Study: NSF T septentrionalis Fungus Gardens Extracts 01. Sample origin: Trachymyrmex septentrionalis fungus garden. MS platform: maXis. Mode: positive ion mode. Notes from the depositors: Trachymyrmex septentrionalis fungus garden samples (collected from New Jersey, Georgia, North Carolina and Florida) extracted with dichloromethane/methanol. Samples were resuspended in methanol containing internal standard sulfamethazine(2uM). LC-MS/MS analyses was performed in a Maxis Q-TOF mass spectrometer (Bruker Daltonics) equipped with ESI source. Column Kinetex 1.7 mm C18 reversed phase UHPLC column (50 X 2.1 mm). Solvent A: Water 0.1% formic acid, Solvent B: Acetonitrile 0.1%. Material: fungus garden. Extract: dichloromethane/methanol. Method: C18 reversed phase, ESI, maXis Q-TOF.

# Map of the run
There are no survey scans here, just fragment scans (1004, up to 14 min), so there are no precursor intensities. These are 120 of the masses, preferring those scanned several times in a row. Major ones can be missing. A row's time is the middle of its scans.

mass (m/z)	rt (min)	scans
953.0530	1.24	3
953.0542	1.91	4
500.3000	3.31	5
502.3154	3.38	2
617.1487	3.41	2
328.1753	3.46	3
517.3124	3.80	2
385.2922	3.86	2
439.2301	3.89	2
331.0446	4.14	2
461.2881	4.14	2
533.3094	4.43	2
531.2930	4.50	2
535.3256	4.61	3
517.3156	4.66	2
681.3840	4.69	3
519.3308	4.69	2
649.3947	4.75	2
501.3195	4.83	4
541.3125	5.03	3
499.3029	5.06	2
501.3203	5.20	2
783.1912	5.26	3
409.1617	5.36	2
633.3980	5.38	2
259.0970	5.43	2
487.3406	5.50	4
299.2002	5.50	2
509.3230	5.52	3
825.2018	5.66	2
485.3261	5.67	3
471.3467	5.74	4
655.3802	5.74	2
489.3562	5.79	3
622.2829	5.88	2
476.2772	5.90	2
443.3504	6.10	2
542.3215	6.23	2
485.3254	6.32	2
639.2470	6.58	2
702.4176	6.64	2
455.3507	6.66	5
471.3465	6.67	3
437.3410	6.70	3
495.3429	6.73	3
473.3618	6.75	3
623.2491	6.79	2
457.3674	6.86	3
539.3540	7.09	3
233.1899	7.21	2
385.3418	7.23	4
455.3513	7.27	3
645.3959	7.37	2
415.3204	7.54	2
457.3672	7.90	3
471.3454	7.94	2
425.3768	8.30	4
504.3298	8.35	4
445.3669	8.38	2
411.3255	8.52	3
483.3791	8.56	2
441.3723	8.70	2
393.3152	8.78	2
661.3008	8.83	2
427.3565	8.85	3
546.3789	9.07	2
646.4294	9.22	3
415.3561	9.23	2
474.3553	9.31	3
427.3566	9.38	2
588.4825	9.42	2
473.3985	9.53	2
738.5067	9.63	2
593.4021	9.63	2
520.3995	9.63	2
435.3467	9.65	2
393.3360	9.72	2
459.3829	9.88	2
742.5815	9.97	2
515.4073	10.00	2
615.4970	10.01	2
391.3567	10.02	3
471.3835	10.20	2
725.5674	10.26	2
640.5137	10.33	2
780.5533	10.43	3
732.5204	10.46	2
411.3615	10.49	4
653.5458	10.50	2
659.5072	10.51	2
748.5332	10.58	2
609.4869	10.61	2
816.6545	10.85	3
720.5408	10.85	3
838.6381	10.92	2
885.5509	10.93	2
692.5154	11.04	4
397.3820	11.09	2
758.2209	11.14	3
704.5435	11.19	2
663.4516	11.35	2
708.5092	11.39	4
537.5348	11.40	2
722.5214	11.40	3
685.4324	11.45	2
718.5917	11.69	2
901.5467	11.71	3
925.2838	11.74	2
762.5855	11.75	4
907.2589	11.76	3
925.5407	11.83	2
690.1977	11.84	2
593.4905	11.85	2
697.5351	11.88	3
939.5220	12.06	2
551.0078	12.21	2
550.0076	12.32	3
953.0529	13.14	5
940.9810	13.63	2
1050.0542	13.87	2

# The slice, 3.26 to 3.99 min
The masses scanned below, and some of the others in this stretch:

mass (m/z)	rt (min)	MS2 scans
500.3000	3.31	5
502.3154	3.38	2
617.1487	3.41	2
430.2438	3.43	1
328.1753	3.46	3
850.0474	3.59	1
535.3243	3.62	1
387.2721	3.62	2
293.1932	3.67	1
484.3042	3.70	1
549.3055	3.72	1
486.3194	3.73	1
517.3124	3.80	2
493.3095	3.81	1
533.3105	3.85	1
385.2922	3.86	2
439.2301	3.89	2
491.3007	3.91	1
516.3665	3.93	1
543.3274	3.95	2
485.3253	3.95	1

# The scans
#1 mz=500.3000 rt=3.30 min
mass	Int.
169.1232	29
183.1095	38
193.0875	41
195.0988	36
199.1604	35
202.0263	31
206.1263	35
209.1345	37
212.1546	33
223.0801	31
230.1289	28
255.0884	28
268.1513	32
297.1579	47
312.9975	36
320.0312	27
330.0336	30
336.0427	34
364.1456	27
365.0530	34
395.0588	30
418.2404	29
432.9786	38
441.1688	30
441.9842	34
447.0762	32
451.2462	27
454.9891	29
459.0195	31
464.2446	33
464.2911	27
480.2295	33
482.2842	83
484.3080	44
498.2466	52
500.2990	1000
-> Tentative composition C29H42NO6+. A better scan would help confirm this.

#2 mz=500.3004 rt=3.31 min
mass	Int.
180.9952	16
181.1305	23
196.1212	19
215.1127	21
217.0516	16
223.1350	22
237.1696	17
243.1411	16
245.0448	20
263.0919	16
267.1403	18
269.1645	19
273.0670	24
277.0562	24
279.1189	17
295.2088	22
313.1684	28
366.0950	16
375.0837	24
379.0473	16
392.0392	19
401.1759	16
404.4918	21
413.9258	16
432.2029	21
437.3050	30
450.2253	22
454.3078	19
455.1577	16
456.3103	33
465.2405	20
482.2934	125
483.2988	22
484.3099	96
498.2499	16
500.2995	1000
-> Tentative composition C29H42NO6+. A better scan would help confirm this.

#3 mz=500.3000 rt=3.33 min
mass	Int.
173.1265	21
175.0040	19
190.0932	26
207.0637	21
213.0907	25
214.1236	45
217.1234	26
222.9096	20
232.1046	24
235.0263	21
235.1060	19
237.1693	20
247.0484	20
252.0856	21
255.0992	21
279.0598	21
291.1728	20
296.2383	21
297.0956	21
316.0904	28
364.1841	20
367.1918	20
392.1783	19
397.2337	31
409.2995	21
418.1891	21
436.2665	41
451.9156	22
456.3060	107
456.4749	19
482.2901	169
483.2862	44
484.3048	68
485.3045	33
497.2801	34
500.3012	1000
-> Tentative composition C29H42NO6+.

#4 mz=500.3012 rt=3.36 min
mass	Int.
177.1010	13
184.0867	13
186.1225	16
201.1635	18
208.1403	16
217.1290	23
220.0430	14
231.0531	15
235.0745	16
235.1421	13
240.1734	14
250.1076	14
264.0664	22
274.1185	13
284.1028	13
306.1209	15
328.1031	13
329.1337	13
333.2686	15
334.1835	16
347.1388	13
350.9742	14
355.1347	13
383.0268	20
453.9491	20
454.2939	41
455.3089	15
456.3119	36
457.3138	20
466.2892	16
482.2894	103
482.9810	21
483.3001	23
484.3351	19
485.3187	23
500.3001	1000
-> Tentative composition C29H42NO6+.

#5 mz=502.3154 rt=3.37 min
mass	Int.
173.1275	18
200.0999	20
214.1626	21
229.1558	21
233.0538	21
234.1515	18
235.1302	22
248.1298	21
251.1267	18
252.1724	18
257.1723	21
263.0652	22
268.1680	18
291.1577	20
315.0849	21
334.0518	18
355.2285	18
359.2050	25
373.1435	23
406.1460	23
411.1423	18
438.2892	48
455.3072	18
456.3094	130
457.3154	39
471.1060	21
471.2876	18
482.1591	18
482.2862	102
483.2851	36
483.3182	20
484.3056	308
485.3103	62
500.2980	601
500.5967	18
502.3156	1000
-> Tentative composition C29H44NO6+.

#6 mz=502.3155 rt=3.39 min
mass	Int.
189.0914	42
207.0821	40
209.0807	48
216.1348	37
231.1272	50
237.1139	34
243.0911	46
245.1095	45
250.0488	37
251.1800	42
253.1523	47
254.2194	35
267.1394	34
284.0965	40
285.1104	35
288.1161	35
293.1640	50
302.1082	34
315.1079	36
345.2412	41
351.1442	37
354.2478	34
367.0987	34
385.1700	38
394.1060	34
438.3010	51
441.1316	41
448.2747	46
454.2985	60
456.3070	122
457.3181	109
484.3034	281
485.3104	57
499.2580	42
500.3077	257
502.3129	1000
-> Tentative composition C29H44NO6+. A better scan would help confirm this.

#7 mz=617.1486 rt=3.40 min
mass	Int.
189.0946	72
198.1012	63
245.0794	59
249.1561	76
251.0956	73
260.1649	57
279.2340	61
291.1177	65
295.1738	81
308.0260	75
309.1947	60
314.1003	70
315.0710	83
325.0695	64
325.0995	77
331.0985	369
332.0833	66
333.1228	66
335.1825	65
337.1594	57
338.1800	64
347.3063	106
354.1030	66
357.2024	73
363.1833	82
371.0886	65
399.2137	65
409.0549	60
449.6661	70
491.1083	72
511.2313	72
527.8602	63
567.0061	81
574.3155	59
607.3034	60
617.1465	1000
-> Composition C27H30NaO15+; not identified further. A better scan would help confirm this.

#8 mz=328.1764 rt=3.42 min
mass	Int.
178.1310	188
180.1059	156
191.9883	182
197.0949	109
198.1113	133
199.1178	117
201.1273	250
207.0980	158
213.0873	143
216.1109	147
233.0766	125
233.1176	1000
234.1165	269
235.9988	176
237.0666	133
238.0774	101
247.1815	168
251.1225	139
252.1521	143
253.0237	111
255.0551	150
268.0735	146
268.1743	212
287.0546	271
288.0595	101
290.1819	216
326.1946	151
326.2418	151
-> Composition C16H26NO6+; not identified further. A better scan would help confirm this. Much of the strong signal is not assigned to this ion.

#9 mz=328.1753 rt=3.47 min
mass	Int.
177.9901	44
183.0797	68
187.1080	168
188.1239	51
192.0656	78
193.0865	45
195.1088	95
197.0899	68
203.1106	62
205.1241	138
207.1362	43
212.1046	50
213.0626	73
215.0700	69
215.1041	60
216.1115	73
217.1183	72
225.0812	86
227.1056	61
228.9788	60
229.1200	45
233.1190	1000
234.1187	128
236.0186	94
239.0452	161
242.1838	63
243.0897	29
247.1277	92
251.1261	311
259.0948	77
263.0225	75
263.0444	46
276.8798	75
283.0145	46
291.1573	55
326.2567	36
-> Tentative composition C16H26NO6+.

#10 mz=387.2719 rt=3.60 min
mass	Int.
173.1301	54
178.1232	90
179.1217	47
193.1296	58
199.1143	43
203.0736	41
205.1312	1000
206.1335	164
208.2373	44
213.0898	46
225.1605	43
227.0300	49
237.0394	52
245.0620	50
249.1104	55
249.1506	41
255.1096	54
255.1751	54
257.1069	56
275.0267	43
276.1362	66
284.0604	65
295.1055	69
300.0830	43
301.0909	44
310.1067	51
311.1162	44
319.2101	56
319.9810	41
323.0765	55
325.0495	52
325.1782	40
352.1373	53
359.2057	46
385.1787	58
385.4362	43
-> Composition C20H36N4NaO2+; not identified further. A better scan would help confirm this.
Assigned peaks: 319.2101 C15H28N4NaO2+; 255.1751 C18H23O+; 205.1312 C10H18N2NaO+; 178.1232 C11H16NO+

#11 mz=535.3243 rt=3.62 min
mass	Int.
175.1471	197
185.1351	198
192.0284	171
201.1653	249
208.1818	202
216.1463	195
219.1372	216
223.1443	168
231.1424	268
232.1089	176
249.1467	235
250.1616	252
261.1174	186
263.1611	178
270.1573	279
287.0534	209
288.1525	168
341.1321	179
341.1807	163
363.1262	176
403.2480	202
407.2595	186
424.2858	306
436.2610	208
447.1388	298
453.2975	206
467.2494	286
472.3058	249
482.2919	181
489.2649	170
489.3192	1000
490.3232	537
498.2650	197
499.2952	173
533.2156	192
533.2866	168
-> Tentative composition C30H47O8+. A better scan would help confirm this. Much of the strong signal is not assigned to this ion.

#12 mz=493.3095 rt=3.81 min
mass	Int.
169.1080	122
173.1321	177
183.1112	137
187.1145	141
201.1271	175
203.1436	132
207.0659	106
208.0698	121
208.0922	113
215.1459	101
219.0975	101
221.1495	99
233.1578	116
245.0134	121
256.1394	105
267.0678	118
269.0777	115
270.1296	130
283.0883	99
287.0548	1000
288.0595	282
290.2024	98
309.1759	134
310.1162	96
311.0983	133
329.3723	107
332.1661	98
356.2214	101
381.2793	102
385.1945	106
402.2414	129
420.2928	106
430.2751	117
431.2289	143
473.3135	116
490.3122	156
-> No confident formula. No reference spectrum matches.

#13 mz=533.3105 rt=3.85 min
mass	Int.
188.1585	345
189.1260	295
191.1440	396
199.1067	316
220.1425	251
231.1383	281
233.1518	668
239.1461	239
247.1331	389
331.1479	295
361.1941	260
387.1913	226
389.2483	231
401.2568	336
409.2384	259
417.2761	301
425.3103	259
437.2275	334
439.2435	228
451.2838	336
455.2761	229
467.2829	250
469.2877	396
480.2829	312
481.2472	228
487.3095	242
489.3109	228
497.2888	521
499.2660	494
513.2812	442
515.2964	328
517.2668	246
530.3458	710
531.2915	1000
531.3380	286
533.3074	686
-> Tentative composition C30H45O8+. A better scan would help confirm this.

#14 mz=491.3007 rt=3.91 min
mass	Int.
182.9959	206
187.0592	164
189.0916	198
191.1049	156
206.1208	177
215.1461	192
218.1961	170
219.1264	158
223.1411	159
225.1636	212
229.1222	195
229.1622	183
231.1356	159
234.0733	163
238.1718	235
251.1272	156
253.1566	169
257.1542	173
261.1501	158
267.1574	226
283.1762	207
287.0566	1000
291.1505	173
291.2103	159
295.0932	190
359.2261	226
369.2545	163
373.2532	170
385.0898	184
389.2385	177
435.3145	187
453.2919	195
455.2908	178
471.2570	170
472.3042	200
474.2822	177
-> Tentative composition C28H43O7+. Much of the strong signal is not assigned to this ion.

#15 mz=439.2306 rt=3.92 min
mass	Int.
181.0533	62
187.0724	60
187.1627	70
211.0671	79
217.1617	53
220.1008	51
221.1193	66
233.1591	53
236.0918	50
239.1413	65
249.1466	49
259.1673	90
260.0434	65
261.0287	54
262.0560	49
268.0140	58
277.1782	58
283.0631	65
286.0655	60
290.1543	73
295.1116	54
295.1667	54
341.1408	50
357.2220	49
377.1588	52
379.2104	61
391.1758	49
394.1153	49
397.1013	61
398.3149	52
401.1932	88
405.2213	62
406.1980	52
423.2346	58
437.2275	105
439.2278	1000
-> Tentative composition C21H36NaO8+. A better scan would help confirm this.

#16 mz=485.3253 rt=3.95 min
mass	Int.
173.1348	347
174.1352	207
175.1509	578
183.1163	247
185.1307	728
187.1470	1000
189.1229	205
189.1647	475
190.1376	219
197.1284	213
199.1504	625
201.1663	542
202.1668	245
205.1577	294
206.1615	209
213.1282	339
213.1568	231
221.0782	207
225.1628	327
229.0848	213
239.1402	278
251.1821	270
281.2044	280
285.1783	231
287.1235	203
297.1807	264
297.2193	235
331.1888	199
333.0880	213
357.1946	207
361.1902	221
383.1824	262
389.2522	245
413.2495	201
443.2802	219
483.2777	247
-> Composition C30H45O5+; not identified further. Much of the strong signal is not assigned to this ion.

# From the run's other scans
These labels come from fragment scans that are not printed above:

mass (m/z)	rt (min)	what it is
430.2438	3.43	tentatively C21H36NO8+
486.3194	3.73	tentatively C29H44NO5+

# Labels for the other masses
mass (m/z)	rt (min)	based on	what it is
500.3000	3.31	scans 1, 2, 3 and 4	tentatively C29H42NO6+
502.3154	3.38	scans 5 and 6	tentatively C29H44NO6+
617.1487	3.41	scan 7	probably C27H30NaO15+
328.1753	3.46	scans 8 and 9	probably C16H26NO6+ (the spectrum may be mixed)
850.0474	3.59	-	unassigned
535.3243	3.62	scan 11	tentatively C30H47O8+ (the spectrum may be mixed)
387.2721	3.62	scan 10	probably C20H36N4NaO2+
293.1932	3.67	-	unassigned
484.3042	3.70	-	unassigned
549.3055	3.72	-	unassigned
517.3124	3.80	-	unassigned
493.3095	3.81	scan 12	unassigned
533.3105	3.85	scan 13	tentatively C30H45O8+
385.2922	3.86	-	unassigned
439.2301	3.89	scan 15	tentatively C21H36NaO8+
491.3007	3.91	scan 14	tentatively C28H43O7+ (the spectrum may be mixed)
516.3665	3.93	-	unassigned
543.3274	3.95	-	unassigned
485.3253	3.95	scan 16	probably C30H45O5+ (the spectrum may be mixed)